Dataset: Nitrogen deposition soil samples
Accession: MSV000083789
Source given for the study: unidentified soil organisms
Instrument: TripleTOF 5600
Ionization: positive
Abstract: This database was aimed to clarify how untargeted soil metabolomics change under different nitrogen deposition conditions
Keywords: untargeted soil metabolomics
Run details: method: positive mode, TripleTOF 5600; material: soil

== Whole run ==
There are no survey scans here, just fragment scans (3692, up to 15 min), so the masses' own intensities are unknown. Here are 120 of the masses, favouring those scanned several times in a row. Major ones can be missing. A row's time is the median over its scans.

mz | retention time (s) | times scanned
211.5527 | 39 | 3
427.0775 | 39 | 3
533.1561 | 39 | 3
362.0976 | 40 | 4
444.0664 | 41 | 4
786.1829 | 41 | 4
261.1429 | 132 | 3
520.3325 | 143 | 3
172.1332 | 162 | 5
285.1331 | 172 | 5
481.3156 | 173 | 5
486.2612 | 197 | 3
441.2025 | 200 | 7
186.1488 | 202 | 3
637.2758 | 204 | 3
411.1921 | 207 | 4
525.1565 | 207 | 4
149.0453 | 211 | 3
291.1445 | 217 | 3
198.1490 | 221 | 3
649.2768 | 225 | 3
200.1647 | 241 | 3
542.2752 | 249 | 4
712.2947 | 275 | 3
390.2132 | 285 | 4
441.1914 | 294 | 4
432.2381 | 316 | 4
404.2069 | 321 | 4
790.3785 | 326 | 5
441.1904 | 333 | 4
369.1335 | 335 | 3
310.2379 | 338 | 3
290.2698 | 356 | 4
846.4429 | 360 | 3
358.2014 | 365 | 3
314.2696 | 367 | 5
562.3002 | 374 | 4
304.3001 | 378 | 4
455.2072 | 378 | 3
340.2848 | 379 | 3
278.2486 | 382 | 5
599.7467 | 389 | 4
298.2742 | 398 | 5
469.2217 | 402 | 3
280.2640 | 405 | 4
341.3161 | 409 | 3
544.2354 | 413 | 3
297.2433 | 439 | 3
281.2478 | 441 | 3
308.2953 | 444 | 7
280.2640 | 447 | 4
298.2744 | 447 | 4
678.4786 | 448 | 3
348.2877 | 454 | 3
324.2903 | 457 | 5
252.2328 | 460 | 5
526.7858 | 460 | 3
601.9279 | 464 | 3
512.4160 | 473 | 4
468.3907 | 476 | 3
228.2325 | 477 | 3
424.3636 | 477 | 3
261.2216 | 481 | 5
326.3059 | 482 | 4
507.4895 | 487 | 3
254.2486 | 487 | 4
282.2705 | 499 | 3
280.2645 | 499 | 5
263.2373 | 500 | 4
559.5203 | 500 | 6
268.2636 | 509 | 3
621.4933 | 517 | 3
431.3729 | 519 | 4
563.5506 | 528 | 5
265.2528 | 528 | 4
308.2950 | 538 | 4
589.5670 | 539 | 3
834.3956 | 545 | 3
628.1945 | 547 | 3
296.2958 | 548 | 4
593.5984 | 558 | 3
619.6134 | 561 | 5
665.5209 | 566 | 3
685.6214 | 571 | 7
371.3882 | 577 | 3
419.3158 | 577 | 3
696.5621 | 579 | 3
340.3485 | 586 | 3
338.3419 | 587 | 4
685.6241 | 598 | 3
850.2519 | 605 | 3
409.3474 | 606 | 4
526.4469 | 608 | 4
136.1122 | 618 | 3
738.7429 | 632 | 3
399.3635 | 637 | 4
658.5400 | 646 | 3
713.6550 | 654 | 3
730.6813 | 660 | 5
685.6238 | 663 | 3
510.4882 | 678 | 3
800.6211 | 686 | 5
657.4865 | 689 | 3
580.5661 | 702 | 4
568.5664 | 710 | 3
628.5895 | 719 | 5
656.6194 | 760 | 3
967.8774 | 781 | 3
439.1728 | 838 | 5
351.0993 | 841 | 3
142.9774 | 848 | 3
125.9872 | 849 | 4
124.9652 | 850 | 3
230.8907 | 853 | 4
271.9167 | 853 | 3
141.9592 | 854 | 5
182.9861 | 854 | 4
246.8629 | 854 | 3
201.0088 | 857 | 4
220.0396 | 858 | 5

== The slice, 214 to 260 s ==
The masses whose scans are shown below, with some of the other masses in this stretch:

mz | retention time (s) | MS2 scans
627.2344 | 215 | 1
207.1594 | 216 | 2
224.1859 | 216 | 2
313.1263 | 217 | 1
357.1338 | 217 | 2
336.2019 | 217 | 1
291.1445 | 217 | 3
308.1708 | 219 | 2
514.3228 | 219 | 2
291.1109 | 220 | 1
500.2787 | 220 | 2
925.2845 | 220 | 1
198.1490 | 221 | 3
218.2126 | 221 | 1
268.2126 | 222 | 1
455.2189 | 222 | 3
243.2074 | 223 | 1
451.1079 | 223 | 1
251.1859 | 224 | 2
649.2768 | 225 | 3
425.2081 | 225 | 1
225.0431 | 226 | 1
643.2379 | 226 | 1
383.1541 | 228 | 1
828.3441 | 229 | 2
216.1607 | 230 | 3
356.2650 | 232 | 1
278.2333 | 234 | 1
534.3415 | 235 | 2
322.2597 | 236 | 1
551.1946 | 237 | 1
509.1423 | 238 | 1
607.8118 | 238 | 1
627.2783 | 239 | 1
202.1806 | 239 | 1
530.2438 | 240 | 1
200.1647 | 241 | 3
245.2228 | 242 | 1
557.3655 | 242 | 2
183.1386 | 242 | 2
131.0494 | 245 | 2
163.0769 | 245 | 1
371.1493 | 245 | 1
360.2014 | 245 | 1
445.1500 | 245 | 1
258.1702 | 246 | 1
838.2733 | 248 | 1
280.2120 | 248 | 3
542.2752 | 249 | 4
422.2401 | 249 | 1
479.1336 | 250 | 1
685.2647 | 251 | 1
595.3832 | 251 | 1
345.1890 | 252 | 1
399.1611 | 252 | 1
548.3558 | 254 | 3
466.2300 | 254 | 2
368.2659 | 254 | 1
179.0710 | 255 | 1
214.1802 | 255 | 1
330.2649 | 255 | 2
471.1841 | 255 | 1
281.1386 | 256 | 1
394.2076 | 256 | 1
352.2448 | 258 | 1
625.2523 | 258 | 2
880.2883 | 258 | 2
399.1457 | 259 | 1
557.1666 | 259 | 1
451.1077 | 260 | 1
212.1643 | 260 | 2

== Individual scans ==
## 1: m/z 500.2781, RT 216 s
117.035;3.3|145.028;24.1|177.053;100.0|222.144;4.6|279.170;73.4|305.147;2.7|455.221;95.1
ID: Best ion formula, uncertain: C27H38N3O6+.
Peak formulas, by exact mass: 455.221 C25H31N2O6+ (C2H7N lost); 279.170 C15H23N2O3+; 222.144 C8H20N3O4+; 177.053 C5H9N2O5+

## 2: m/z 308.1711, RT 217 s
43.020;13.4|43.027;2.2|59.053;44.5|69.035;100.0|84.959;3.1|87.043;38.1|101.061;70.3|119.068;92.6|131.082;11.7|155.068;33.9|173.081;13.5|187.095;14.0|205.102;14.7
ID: Best ion formula, uncertain: C13H26NO7+. This scan alone may not settle the call. Much of the strong signal is not assigned to this ion.

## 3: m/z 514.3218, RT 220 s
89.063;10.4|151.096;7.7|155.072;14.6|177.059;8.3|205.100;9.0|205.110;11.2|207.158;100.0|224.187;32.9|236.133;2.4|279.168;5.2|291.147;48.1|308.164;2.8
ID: Ion C23H48NO11+, likely [M+NH4]+ of C23H44O11; structure open.
Peak formulas, by exact mass: 207.158 C10H23O4+; 205.100 C16H13+; 155.072 C8H11O3+; 151.096 C6H15O4+

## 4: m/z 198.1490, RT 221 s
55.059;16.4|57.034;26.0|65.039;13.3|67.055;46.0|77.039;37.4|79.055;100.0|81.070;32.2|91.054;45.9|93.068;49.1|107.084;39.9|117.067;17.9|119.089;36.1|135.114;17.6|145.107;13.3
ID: Composition C11H20NO2+; not identified further. This scan alone may not settle the call.
Peak formulas, by exact mass: 91.054 C7H7+; 81.070 C6H9+; 79.055 C6H7+; 77.039 C6H5+; 67.055 C5H7+; 65.039 C5H5+; 57.034 C3H5O+

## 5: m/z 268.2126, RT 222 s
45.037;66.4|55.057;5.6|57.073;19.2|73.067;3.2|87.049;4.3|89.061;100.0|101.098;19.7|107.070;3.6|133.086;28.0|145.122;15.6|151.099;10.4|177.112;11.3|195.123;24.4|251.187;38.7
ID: [M+NH4]+ of C12H26O5, probably Tetraethyleneglycol monobutyl ether, CCCCOCCOCCOCCOCCO. Likely class: Organooxygen compounds.
Peak formulas, by exact mass: 251.187 C12H27O5+ (NH3 lost); 195.123 C8H19O5+ (piece *OCCOCCOCCOCCO); 151.099 C6H15O4+ (piece *OCCOCCOCCO); 145.122 C8H17O2+ (piece *CCOCCOCCCC); 133.086 C6H13O3+ (piece *CCOCCOCCO); 101.098 C6H13O+ (piece *CCOCCCC); 89.061 C4H9O2+ (piece *CCOCCO)
Ranked candidates for C12H26O5 [M+NH4]+: Tetraethyleneglycol monobutyl ether, CCCCOCCOCCOCCOCCO 0.88; none of these 0.12

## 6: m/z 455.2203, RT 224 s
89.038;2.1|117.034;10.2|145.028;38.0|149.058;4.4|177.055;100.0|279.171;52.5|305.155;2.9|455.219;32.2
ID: Ion C25H31N2O6+, likely [M+H]+ of C25H30N2O6; structure open.
Peak formulas, by exact mass: 455.219 precursor; 279.171 C15H23N2O3+; 177.055 C10H9O3+; 145.028 C9H5O2+; 117.034 C8H5O+
Ranked candidates for C25H30N2O6 [M+H]+: COc1cc(C=CC(=O)NCCCCCNC(=O)C=Cc2ccc(O)c(OC)c2)ccc1O (in silico) 0.21; none of these 0.79

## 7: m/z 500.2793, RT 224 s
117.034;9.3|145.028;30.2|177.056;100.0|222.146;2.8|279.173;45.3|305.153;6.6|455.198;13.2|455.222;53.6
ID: Best ion formula, uncertain: C27H38N3O6+.
Peak formulas, by exact mass: 455.222 C25H31N2O6+ (C2H7N lost); 177.056 C10H9O3+; 117.034 C8H5O+

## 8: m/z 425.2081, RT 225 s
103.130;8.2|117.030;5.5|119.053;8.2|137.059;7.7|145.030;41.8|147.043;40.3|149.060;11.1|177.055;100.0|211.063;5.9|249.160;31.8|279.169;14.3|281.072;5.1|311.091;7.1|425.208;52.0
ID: Ion C24H29N2O5+, likely [M+H]+ of C24H28N2O5; structure open.
Peak formulas, by exact mass: 425.208 precursor; 311.091 C18H15O5+; 279.169 C15H23N2O3+; 249.160 C14H21N2O2+; 177.055 C10H9O3+; 149.060 C9H9O2+; 147.043 C9H7O2+; 145.030 C9H5O2+; 137.059 C8H9O2+; 117.030 C3H5N2O3+
Ranked candidates for C24H28N2O5 [M+H]+: COc1cc(C=CC(=O)NCCCCCNC(=O)C=Cc2ccc(O)cc2)ccc1O (in silico) 0.22; none of these 0.78

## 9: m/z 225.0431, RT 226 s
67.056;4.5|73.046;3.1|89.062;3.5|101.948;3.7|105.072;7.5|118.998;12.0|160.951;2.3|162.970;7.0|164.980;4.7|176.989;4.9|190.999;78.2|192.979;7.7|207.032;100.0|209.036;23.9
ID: Likely siloxane background ion.

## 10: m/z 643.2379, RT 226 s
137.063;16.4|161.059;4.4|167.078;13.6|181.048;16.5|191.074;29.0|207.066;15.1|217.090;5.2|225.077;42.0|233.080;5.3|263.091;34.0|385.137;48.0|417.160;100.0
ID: Best ion formula, uncertain: C33H39O13+.
Peak formulas, by exact mass: 385.137 C14H25O12+; 263.091 C14H15O5+; 233.080 C13H13O4+; 225.077 C11H13O5+; 207.066 C11H11O4+; 161.059 C10H9O2+

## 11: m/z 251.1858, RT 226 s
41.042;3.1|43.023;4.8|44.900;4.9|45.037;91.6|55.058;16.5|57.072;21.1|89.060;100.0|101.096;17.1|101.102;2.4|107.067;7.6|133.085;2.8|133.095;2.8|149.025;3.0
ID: Elutes with scan 5, and together they fit one molecule, C12H26O5, as [M+NH4]+ there and [M+H]+ here. [M+H]+ of C12H26O5; a weak lead is Tetraethyleneglycol monobutyl ether, CCCCOCCOCCOCCOCCO or something close to it.

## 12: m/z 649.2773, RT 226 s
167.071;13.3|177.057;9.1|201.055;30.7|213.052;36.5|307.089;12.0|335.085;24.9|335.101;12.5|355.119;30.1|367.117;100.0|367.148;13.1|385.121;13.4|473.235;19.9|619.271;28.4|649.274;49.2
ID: Neutral losses: CH2O to 619.271. Formula candidates: C33H46O11P+, score 0.12.

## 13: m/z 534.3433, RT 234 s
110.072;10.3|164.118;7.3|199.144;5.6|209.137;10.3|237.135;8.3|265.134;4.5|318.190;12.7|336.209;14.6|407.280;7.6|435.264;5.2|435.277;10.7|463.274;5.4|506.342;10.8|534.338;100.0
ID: Ion C26H44N7O5+, likely [M+H]+ of C26H43N7O5; structure open.
Peak formulas, by exact mass: 534.338 precursor; 506.342 C25H44N7O4+ (CO lost); 435.264 C22H35N4O5+ (C4H9N3 lost); 265.134 C17H17N2O+; 237.135 C11H17N4O2+; 199.144 C10H19N2O2+; 164.118 C9H14N3+; 110.072 C5H8N3+
Ranked candidates for C26H43N7O5 [M+H]+: CC(C)C1NC(=O)C(Cc2cnc[nH]2)NC(=O)C(C(C)C)NC(=O)C(C(C)C)NC(=O)C(C(C)C)NC1=O (in silico) 0.22; none of these 0.78

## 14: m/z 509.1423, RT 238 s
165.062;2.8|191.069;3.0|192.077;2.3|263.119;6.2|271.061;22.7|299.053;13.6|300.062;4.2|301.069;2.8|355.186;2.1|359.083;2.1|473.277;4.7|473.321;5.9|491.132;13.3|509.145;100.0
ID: Ion C27H25O10+, likely [M+H]+ of C27H24O10; structure open.
Peak formulas, by exact mass: 509.145 precursor; 491.132 C27H23O9+ (H2O lost); 301.069 C16H13O6+; 299.053 C16H11O6+; 271.061 C15H11O5+; 191.069 C11H11O3+
Ranked candidates for C27H24O10 [M+H]+: COc1ccc(-c2coc3c4c(ccc3c2=O)OC(c2cc(OC)c(O)c(OC)c2)C(CO)O4)cc1O 0.18; COc1cc(-c2coc3c4c(ccc3c2=O)OC(c2cc(OC)c(O)c(OC)c2)C(CO)O4)ccc1O (in silico) 0.05; none of these 0.77

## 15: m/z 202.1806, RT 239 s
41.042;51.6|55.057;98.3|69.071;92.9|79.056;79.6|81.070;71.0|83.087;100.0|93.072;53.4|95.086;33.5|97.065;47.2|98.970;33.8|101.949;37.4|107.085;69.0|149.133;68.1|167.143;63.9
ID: Ion C11H24NO2+, likely [M+H]+ of C11H23NO2; structure open.
Peak formulas, by exact mass: 167.143 C11H19O+ (H2O + NH3 lost); 149.133 C11H17+ (2 H2O + NH3 lost); 107.085 C8H11+; 97.065 C6H9O+; 95.086 C7H11+; 83.087 C6H11+; 81.070 C6H9+; 79.056 C6H7+; 69.071 C5H9+
Ranked candidates for C11H23NO2 [M+H]+: 11-hydroxyundecanamide, NC(=O)CCCCCCCCCCO 0.37; 3-hydroxyundecanamide, CCCCCCCCC(O)CC(N)=O 0.06; none of these 0.57

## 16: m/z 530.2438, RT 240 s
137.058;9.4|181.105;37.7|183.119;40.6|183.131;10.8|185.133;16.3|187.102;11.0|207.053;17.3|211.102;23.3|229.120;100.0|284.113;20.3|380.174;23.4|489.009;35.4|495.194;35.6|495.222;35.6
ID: Best ion formula, uncertain: C28H36NO9+. This scan alone may not settle the call. Much of the strong signal is not assigned to this ion.

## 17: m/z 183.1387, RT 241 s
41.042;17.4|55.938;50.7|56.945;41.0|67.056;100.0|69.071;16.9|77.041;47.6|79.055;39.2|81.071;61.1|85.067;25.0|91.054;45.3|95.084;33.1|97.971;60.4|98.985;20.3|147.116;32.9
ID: Ion C11H19O2+, likely [M+H]+ of C11H18O2; structure open.
Peak formulas, by exact mass: 147.116 C11H15+ (2 H2O lost); 95.084 C7H11+ (C4H8O2 lost); 91.054 C7H7+; 81.071 C6H9+; 79.055 C6H7+; 69.071 C5H9+; 67.056 C5H7+

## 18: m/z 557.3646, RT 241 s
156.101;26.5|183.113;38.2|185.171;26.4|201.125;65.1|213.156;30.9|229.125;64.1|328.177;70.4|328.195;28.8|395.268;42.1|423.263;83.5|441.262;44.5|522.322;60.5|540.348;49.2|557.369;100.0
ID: No confident match or formula.

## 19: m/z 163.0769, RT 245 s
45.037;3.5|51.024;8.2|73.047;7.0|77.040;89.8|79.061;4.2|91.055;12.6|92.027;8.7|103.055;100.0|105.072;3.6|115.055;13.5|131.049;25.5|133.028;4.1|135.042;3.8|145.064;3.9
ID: Tentatively Methylcinnamate, COC(=O)C=Cc1ccccc1 (C10H10O2, [M+H]+).
Peak formulas, by exact mass: 133.028 C8H5O2+ (C2H6 lost); 131.049 C9H7O+ (CH4O lost); 115.055 C9H7+ (CH4O2 lost); 103.055 C8H7+ (C2H4O2 lost); 91.055 C7H7+ (C3H4O2 lost); 77.040 C6H5+ (C4H6O2 lost); 51.024 C4H3+
Ranked candidates for C10H10O2 [M+H]+: Methylcinnamate, COC(=O)C=Cc1ccccc1 0.61; none of these 0.39

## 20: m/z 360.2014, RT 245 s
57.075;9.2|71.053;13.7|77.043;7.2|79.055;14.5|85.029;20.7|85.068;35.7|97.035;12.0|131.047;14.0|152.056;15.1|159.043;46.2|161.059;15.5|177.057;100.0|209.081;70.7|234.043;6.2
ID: Low-mass fragments fit 85.029 C4H5O2+, 79.055 C6H7+.

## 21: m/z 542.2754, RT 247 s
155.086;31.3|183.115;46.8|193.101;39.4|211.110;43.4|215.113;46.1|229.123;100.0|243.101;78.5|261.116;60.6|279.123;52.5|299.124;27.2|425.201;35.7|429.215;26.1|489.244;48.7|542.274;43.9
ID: Best ion formula, uncertain: C30H40NO8+.
Peak formulas, by exact mass: 542.274 precursor; 279.123 C15H19O5+; 243.101 C15H15O3+; 229.123 C15H17O2+; 193.101 C15H13+; 155.086 C12H11+

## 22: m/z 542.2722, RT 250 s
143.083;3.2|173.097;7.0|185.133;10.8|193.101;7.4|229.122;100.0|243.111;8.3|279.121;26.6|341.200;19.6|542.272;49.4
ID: Ion C30H40NO8+, likely [M+NH4]+ of C30H36O8; structure open. This scan alone may not settle the call.
Peak formulas, by exact mass: 542.272 precursor; 229.122 C15H17O2+; 193.101 C15H13+; 185.133 C14H17+; 173.097 C12H13O+

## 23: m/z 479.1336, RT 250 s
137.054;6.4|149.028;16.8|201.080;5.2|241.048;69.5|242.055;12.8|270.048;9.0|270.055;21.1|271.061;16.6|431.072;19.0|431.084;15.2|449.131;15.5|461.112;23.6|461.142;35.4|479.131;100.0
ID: Composition C26H23O9+; not identified further. This scan alone may not settle the call.

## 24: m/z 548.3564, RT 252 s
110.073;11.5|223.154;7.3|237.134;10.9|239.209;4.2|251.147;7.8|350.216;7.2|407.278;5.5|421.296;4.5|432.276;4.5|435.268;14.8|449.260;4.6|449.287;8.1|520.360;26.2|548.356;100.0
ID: Best ion formula, uncertain: C27H46N7O5+.
Peak formulas, by exact mass: 548.356 precursor; 520.360 C26H46N7O4+ (CO lost); 449.287 C22H37N6O4+ (C5H9NO lost); 350.216 C12H28N7O5+; 251.147 C7H19N6O4+; 110.073 C5H8N3+

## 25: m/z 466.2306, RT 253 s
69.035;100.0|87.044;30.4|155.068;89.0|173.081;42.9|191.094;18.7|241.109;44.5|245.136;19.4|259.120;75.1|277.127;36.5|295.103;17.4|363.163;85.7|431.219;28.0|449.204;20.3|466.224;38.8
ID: Composition C20H36NO11+; not identified further.
Peak formulas, by exact mass: 449.204 C20H33O11+ (NH3 lost); 363.163 C16H27O9+; 295.103 C11H19O9+; 277.127 C12H21O7+; 259.120 C12H19O6+; 241.109 C12H17O5+; 173.081 C8H13O4+; 87.044 C4H7O2+; 69.035 C4H5O+

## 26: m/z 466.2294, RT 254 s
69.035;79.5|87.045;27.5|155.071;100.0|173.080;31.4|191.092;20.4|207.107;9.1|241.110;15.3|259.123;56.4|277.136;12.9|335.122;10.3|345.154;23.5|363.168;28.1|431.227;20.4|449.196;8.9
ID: Tentatively CC(O)CC(=O)OC(C)CC(=O)OC(C)CC(=O)OC(C)CC(=O)OC(C)CC(=O)O (C20H32O11, [M+NH4]+).
Peak formulas, by exact mass: 363.168 C16H27O9+; 345.154 C16H25O8+; 191.092 C8H15O5+; 155.071 C8H11O3+; 87.045 C4H7O2+; 69.035 C4H5O+
Ranked candidates for C20H32O11 [M+NH4]+: CC(O)CC(=O)OC(C)CC(=O)OC(C)CC(=O)OC(C)CC(=O)OC(C)CC(=O)O 0.65; none of these 0.35

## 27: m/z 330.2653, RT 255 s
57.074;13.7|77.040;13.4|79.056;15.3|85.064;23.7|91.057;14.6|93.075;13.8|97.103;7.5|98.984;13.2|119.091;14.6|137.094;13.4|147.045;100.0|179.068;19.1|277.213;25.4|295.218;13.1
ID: Best ion formula, uncertain: C18H36NO4+. Much of the strong signal is not assigned to this ion.

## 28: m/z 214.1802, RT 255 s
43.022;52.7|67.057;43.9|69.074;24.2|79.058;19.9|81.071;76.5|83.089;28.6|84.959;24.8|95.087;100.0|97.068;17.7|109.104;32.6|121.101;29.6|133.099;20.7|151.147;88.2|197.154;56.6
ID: Composition C12H24NO2+; not identified further. This scan alone may not settle the call.
Peak formulas, by exact mass: 197.154 C12H21O2+ (NH3 lost); 151.147 C11H19+ (CH5NO2 lost); 121.101 C9H13+; 95.087 C7H11+; 81.071 C6H9+

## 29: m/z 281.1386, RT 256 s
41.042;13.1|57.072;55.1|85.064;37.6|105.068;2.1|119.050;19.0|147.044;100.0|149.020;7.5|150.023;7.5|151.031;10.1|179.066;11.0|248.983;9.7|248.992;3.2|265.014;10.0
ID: Ion C15H21O5+, likely [M+H]+ of C15H20O5; structure open.
Peak formulas, by exact mass: 147.044 C9H7O2+; 119.050 C8H7O+; 85.064 C5H9O+; 57.072 C4H9+

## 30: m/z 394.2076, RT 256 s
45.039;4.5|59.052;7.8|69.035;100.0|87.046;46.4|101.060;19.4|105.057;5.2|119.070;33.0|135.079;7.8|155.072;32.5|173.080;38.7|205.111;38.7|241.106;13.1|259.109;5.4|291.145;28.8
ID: Composition C17H32NO9+; not identified further.
Peak formulas, by exact mass: 291.145 C13H23O7+; 173.080 C8H13O4+; 155.072 C8H11O3+; 119.070 C5H11O3+; 101.060 C5H9O2+; 69.035 C4H5O+

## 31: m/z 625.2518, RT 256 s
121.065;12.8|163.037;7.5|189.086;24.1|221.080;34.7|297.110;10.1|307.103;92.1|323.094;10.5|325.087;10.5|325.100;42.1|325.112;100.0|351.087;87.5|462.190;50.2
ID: Likely Grossamide or its isomer, COc1cc(C2Oc3c(OC)cc(C=CC(=O)NCCc4ccc(O)cc4)cc3C2C(=O)NCCc2ccc(O)cc2)ccc1O or a close isomer (C36H36N2O8, [M+H]+).
Peak formulas, by exact mass: 351.087 C20H15O6+; 325.087 C22H13O3+; 323.094 C19H15O5+; 297.110 C13H17N2O6+; 221.080 C12H13O4+; 189.086 C7H13N2O4+; 163.037 C4H7N2O5+; 121.065 C8H9O+
Ranked candidates for C36H36N2O8 [M+H]+: Grossamide or its isomer, COc1cc(C2Oc3c(OC)cc(C=CC(=O)NCCc4ccc(O)cc4)cc3C2C(=O)NCCc2ccc(O)cc2)ccc1O 0.47; COc1cc(C=C(Oc2ccc(C=CC(=O)NCCc3ccc(O)cc3)cc2OC)C(=O)NCCc2ccc(O)cc2)ccc1O 0.03; none of these 0.50

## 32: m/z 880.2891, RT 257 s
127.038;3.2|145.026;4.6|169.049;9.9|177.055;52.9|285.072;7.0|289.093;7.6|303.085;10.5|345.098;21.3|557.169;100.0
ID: [M+NH4]+ of C40H46O21; a weak lead is COc1cc(C=CC(=O)OCC2OC(COC(C)=O)(OC3OC(COC(C)=O)C(OC(C)=O)C(O)C3OC(C)=O)C(OC(=O)C=Cc3ccc(O)c(OC)c3)C2O)ccc1O or something close to it. Likely class: Carboxylic acids and derivatives.
Peak formulas, by exact mass: 345.098 C18H17O7+; 303.085 C16H15O6+; 289.093 C12H17O8+; 177.055 C10H9O3+; 169.049 C8H9O4+

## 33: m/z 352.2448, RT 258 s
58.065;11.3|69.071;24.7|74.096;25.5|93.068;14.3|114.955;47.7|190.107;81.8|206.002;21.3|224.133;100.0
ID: Composition C18H35NNaO4+; not identified further. Another ion of the same compound would help confirm this.

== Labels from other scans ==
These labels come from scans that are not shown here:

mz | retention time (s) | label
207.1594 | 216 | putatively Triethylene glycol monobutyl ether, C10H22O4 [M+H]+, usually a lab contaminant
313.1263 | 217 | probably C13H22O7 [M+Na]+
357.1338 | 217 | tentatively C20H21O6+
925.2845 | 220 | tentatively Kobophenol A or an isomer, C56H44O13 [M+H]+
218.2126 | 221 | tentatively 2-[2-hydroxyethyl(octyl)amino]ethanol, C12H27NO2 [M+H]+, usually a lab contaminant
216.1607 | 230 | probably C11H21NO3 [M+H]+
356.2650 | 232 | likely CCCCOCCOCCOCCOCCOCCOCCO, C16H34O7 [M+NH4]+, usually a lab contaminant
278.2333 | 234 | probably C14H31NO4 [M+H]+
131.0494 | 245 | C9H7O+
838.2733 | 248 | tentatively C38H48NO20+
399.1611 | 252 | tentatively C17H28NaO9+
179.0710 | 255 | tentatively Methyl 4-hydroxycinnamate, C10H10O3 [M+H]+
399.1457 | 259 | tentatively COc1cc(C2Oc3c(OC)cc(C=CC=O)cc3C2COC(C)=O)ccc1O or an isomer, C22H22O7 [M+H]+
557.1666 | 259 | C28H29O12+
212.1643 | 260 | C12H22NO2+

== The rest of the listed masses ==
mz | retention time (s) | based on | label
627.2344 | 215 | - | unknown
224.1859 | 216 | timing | probably [M+NH4]+ of the molecule that gives 207.1594 (putatively Triethylene glycol monobutyl ether), usually a lab contaminant
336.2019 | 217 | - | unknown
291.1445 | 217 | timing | probably [M+H]+ of the molecule that gives 313.1263 (C13H22O7)
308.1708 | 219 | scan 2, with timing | probably [M+NH4]+ of the molecule that gives 313.1263 (C13H22O7)
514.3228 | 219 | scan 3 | probably C23H44O11 [M+NH4]+
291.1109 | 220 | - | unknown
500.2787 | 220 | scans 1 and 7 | tentatively C27H38N3O6+
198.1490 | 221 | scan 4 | probably C11H20NO2+
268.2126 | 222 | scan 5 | likely Tetraethyleneglycol monobutyl ether, C12H26O5 [M+NH4]+, usually a lab contaminant
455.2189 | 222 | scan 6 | probably C25H30N2O6 [M+H]+
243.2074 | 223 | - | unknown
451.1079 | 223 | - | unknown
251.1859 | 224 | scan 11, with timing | probably [M+H]+ of the molecule that gives 268.2126 (likely Tetraethyleneglycol monobutyl ether), usually a lab contaminant
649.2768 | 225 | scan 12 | unknown
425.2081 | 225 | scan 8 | probably C24H28N2O5 [M+H]+
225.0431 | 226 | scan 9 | probably a siloxane background ion
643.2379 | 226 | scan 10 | tentatively C33H39O13+
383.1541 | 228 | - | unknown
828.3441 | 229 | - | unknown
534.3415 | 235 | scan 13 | probably C26H43N7O5 [M+H]+
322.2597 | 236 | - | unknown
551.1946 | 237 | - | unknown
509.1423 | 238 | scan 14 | probably C27H24O10 [M+H]+
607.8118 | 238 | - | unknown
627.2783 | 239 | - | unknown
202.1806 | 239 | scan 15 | probably C11H23NO2 [M+H]+
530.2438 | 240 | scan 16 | tentatively C28H36NO9+ (the spectrum may be mixed)
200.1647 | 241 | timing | probably [M+NH4]+ of the molecule that gives 183.1386 (C11H18O2)
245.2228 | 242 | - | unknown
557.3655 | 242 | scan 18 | unknown
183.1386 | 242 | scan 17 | probably C11H18O2 [M+H]+
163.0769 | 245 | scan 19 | tentatively Methylcinnamate, C10H10O2 [M+H]+
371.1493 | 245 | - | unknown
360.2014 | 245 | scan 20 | unknown
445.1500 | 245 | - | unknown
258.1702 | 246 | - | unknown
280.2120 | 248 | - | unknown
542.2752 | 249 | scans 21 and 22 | probably C30H36O8 [M+NH4]+
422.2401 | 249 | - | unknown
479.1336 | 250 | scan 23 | probably C26H23O9+
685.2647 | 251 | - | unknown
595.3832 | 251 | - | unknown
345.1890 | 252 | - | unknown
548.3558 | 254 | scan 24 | tentatively C27H46N7O5+
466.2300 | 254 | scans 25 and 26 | tentatively CC(O)CC(=O)OC(C)CC(=O)OC(C)CC(=O)OC(C)CC(=O)OC(C)CC(=O)O, C20H32O11 [M+NH4]+
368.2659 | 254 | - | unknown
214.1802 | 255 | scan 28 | probably C12H24NO2+
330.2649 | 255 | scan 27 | tentatively C18H36NO4+ (the spectrum may be mixed)
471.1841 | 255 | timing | probably [M+Na]+ of the molecule that gives 466.2300 (C20H32O11)
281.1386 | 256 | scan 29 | probably C15H20O5 [M+H]+
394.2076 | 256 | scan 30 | C17H32NO9+
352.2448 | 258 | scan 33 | probably C18H35NNaO4+
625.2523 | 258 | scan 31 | likely Grossamide or its isomer, C36H36N2O8 [M+H]+
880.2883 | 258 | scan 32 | tentatively COc1cc(C=CC(=O)OCC2OC(COC(C)=O)(OC3OC(COC(C)=O)C(OC(C)=O)C(O)C3OC(C)=O)C(OC(=O)C=Cc3ccc(O)c(OC)c3)C2O)ccc1O or an isomer, C40H46O21 [M+NH4]+
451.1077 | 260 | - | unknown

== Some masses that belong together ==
- At 216 s, 2 masses probably come from one molecule, putatively Triethylene glycol monobutyl ether (C10H22O4), usually a lab contaminant: 207.1594 [M+H]+ and 224.1859 [M+NH4]+.
- At 217 s, 3 masses probably come from one molecule, C13H22O7: 313.1263 [M+Na]+, 291.1445 [M+H]+ and 308.1708 [M+NH4]+.
- At 222 s, 2 masses probably come from one molecule, likely Tetraethyleneglycol monobutyl ether (C12H26O5), usually a lab contaminant: 268.2126 [M+NH4]+ and 251.1859 [M+H]+.
- At 242 s, 2 masses probably come from one molecule, C11H18O2: 183.1386 [M+H]+ and 200.1647 [M+NH4]+.
- At 254 s, 2 masses probably come from one molecule, tentatively CC(O)CC(=O)OC(C)CC(=O)OC(C)CC(=O)OC(C)CC(=O)OC(C)CC(=O)O (C20H32O11): 466.2300 [M+NH4]+ and 471.1841 [M+Na]+.